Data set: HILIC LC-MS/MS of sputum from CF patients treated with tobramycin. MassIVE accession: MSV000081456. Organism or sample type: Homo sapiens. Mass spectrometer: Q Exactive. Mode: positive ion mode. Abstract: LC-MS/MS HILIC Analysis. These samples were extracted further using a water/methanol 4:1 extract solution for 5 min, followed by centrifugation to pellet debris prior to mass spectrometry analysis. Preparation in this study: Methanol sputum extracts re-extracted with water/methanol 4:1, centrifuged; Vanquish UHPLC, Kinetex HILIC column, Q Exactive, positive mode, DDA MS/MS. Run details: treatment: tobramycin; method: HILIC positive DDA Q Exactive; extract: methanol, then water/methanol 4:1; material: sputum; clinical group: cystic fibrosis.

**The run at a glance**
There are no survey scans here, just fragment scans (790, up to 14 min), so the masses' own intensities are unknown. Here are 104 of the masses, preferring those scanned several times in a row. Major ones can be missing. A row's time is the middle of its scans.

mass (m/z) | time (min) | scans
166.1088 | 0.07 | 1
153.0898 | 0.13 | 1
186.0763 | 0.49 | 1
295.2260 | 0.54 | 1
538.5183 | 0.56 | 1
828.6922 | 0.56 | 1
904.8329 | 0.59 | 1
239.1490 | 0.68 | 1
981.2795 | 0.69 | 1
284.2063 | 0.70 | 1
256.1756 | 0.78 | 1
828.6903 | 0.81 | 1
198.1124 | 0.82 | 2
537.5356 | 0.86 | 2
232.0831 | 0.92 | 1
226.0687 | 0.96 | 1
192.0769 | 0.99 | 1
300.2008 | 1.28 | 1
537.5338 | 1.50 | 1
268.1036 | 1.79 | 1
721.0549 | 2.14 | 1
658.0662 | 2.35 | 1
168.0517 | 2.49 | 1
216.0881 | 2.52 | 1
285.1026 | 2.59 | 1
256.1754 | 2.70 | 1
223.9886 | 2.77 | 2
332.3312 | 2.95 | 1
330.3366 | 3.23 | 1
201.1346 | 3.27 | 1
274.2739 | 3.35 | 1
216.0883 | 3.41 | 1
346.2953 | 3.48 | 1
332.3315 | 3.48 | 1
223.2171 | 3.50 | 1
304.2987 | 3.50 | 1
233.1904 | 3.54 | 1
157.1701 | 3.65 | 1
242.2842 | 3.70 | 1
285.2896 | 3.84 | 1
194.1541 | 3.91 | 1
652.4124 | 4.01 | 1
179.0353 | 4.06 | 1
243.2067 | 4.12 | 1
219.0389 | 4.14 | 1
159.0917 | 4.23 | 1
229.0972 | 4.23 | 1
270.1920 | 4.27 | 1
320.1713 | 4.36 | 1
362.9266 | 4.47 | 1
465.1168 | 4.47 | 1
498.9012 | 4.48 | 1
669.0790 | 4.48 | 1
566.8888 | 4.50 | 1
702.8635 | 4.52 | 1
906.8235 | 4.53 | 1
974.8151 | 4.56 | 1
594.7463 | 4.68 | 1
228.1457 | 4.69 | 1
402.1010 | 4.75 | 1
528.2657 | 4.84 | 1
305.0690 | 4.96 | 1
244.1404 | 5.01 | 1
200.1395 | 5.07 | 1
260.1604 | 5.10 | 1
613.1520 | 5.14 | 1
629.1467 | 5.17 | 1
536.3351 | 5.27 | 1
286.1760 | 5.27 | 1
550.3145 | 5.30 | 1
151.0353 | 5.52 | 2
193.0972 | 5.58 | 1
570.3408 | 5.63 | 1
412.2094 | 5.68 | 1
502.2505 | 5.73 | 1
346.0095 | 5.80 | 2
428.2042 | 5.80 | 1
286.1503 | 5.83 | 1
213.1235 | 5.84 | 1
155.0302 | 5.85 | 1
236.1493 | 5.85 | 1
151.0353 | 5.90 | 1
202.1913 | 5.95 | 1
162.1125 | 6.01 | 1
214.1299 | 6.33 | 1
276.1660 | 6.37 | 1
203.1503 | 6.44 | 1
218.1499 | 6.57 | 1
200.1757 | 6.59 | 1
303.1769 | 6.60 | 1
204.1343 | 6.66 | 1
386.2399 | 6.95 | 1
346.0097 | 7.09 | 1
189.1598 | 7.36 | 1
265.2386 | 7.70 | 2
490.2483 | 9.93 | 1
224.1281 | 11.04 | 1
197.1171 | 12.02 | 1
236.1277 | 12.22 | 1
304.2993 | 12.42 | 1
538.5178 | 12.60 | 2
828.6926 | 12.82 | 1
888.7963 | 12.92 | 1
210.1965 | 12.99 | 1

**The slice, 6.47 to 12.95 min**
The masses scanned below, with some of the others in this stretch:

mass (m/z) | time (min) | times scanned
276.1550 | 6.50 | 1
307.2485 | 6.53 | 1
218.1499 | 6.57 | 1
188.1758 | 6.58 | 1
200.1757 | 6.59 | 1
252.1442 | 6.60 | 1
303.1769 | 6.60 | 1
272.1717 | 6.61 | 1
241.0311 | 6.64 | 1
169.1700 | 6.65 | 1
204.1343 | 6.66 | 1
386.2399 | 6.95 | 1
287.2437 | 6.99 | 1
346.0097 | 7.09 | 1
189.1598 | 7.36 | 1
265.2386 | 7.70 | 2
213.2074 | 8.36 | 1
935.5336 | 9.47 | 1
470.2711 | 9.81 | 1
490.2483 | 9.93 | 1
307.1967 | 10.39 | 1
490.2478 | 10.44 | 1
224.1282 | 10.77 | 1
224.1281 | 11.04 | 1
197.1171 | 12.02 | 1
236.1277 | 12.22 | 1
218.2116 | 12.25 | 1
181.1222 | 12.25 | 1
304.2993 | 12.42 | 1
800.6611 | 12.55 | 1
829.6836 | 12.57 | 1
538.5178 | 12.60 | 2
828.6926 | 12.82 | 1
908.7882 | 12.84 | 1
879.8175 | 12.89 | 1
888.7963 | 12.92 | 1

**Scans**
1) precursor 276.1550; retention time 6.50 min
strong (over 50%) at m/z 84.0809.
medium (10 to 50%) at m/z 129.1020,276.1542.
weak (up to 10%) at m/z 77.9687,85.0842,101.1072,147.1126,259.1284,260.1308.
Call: [M+H]+ of C11H21N3O5; a weak lead is lysylglutamic acid, NCCCCC(N)C(=O)NC(CCC(=O)O)C(=O)O or something close to it. Estimated probability 0.52. Class: Carboxylic acids and derivatives.
Peak formulas, by exact mass:
m/z 84.0809 C5H10N+
m/z 129.1020 C6H13N2O+
m/z 259.1284 C11H19N2O5+
m/z 276.1542 C11H22N3O5+ (precursor)

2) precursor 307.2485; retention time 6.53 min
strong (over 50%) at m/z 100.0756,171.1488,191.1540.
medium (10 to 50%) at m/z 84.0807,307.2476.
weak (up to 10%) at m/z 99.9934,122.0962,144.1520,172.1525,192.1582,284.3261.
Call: Low-mass fragments fit 122.0962 C8H12N+, 100.0756 C5H10NO+, 84.0807 C5H10N+. Possible markers: 84.0807 (lysine or pipecolate immonium). Formula candidates: C17H31N4O+, score 0.31. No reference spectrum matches.

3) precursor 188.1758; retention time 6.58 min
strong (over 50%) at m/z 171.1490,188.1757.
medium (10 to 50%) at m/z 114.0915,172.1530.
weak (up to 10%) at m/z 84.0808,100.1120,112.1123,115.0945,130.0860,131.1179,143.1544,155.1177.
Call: Likely N8-Acetylspermidine, CC(=O)NCCCCNCCCN (C9H21N3O, [M+H]+). Estimated probability 0.80. Class: Carboximidic acids and derivatives.
Peak formulas, by exact mass:
m/z 84.0808 C5H10N+
m/z 100.1120 C6H14N+
m/z 112.1123 C7H14N+
m/z 114.0915 C6H12NO+ (*CCCCNC(C)=O)
m/z 131.1179 C6H15N2O+ (*NCCCCNC(C)=O)
m/z 143.1544 C8H19N2+
m/z 171.1490 C9H19N2O+
m/z 188.1757 C9H22N3O+ (precursor)
Structure candidates for C9H21N3O [M+H]+, most likely first:
N8-Acetylspermidine, CC(=O)NCCCCNCCCN, p=80%
not listed, p=20%

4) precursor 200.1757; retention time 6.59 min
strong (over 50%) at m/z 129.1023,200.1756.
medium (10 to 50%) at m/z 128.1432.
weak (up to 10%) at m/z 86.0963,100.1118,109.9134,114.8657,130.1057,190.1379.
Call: Ion formula probably C10H22N3O+. Estimated probability 0.77.
Peak formulas, by exact mass:
m/z 86.0963 C5H12N+
m/z 100.1118 C6H14N+
m/z 128.1432 C8H18N+
m/z 129.1023 C6H13N2O+
m/z 200.1756 C10H22N3O+ (precursor)

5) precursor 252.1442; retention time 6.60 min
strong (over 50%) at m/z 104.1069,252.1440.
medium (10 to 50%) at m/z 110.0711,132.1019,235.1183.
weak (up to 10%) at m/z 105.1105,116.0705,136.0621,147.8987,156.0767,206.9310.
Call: C10H22NO6+; most likely C10H22NO6 as [M]+. No structure assigned. A better scan would help confirm this. Estimated probability 0.74.
Peak formulas, by exact mass:
m/z 104.1069 C5H14NO+
m/z 132.1019 C6H14NO2+
m/z 235.1183 C10H19O6+
m/z 252.1440 C10H22NO6+ (precursor)
Structure candidates for C10H22NO6 [M]+, most likely first:
C[N+](C)(C)CCOC(=O)C(O)C(O)C(O)CO (in silico), p=14%
not listed, p=86%

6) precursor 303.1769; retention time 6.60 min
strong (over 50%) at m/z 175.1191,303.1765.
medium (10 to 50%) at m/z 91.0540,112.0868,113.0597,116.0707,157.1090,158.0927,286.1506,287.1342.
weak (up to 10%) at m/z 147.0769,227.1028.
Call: Neutral losses: NH3 to 286.1506. Formula candidates: C11H23N6O4+, score 0.69. The first would be C11H22N6O4 as [M+H]+. If C11H23N6O4+: fragments: 286.1506 C11H20N5O4+, 175.1191 C6H15N4O2+, 158.0927 C6H12N3O2+, 157.1090 C6H13N4O+, 147.0769 C5H11N2O3+, 116.0707 C5H10NO2+, 113.0597 C6H9O2+, 112.0868 C5H10N3+, 91.0540 C7H7+. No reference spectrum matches.

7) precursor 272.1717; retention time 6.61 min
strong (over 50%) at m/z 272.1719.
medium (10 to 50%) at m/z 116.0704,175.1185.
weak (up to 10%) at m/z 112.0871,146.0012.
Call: C11H22N5O3+; most likely C11H21N5O3 as [M+H]+. No structure assigned. Estimated probability 0.92. Class: Carboxylic acids and derivatives. A better scan would help confirm this.
Peak formulas, by exact mass:
m/z 112.0871 C5H10N3+
m/z 116.0704 C5H10NO2+
m/z 175.1185 C6H15N4O2+
m/z 272.1719 C11H22N5O3+ (precursor)
Structure candidates for C11H21N5O3 [M+H]+, most likely first:
NC(N)=NCCCC(N)C(=O)N1CCCC1C(=O)O, p=40%
not listed, p=60%

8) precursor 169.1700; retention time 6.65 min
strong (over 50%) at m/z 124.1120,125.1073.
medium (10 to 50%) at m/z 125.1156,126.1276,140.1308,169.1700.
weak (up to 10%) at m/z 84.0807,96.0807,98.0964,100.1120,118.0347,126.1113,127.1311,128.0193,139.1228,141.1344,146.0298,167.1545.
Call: C10H21N2+; most likely C10H20N2 as [M+H]+. No structure assigned. Estimated probability 0.89.
Peak formulas, by exact mass:
m/z 84.0807 C5H10N+
m/z 96.0807 C6H10N+
m/z 98.0964 C6H12N+
m/z 124.1120 C8H14N+
m/z 125.1073 C7H13N2+
m/z 126.1276 C8H16N+
m/z 139.1228 C8H15N2+
m/z 169.1700 C10H21N2+ (precursor)

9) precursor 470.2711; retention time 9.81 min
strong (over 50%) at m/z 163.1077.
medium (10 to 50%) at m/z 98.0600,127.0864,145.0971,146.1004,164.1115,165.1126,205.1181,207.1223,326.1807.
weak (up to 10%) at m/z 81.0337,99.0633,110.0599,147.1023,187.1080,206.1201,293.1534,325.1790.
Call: Low-mass fragments fit 163.1077 C6H15N2O3+, 145.0971 C6H13N2O2+, 127.0864 C6H11N2O+, 110.0599 C6H8NO+, 98.0600 C5H8NO+. No confident formula. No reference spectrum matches.

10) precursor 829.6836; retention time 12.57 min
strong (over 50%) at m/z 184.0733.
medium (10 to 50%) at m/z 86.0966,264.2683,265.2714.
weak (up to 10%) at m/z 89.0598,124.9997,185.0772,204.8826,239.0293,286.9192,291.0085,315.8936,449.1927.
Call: Ion formula probably C47H94N2O7P+. Estimated probability 0.64.
Peak formulas, by exact mass:
m/z 86.0966 C5H12N+
m/z 124.9997 C2H6O4P+
m/z 184.0733 C5H15NO4P+
m/z 264.2683 C18H34N+

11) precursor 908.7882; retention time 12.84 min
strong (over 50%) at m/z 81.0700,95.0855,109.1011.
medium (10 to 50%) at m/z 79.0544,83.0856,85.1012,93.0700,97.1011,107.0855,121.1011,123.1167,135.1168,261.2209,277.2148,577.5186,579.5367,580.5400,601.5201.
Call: Ion formula probably C55H106NO8+.
Peak formulas, by exact mass:
m/z 79.0544 C6H7+
m/z 81.0700 C6H9+
m/z 83.0856 C6H11+
m/z 85.1012 C6H13+
m/z 93.0700 C7H9+
m/z 95.0855 C7H11+
m/z 97.1011 C7H13+
m/z 107.0855 C8H11+
m/z 109.1011 C8H13+
m/z 121.1011 C9H13+
m/z 123.1167 C9H15+
m/z 135.1168 C10H15+
m/z 261.2209 C18H29O+
m/z 577.5186 C37H69O4+
m/z 579.5367 C37H71O4+

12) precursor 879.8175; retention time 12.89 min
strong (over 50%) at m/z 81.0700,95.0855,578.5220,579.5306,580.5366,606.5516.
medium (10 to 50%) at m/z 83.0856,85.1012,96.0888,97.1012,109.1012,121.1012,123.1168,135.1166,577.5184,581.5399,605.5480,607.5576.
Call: The ion is C55H108NO6+. Estimated probability 0.97. Class: Glycerolipids. What was isolated is the M+1 isotope of that ion.

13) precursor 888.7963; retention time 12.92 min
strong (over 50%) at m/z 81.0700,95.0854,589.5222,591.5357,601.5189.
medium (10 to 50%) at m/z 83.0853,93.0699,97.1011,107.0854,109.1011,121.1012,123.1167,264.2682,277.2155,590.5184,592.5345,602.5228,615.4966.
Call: The ion is C56H106NO6+. Estimated probability 1.00. Class: Glycerolipids.
Peak formulas, by exact mass:
m/z 81.0700 C6H9+
m/z 83.0853 C6H11+
m/z 93.0699 C7H9+
m/z 95.0854 C7H11+
m/z 97.1011 C7H13+
m/z 107.0854 C8H11+
m/z 109.1011 C8H13+
m/z 121.1012 C9H13+
m/z 123.1167 C9H15+
m/z 264.2682 C18H34N+
m/z 277.2155 C18H29O2+
m/z 591.5357 C38H71O4+
m/z 601.5189 C39H69O4+

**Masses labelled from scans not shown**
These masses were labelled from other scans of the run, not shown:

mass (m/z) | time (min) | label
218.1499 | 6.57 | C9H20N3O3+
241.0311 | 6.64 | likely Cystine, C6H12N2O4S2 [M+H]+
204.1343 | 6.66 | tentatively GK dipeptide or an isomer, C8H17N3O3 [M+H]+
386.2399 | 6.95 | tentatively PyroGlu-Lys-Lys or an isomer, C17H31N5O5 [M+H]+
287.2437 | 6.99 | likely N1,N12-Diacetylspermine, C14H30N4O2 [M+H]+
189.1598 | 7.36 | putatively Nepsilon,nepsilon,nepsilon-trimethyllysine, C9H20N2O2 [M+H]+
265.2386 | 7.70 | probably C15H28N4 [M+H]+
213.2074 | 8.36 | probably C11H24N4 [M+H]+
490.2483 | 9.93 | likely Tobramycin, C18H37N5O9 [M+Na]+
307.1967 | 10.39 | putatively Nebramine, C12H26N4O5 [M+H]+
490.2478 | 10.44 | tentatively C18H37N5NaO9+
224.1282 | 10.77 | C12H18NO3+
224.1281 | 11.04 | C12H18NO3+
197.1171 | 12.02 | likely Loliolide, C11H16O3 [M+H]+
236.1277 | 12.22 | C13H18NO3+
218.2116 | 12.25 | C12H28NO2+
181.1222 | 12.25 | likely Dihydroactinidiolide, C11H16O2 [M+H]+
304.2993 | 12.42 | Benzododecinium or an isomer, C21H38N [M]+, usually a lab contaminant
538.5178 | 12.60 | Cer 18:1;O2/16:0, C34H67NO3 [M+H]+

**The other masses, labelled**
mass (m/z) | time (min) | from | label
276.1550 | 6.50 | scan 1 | tentatively lysylglutamic acid or an isomer, C11H21N3O5 [M+H]+
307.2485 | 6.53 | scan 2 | unknown
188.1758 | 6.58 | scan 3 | likely N8-Acetylspermidine, C9H21N3O [M+H]+
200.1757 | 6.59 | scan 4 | tentatively C10H22N3O+
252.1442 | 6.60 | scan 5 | probably C10H22NO6 [M]+
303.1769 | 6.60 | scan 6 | unknown
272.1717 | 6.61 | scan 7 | probably C11H21N5O3 [M+H]+
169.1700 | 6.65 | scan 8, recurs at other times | probably C10H20N2 [M+H]+ (perhaps background, or a peak's tail)
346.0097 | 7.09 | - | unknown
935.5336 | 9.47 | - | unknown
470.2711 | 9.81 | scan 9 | unknown
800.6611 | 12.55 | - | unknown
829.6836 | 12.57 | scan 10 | tentatively C47H94N2O7P+
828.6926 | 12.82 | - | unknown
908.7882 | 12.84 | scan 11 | tentatively C55H106NO8+
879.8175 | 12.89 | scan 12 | perhaps an isotope peak of C55H108NO6+
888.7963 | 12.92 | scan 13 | C56H106NO6+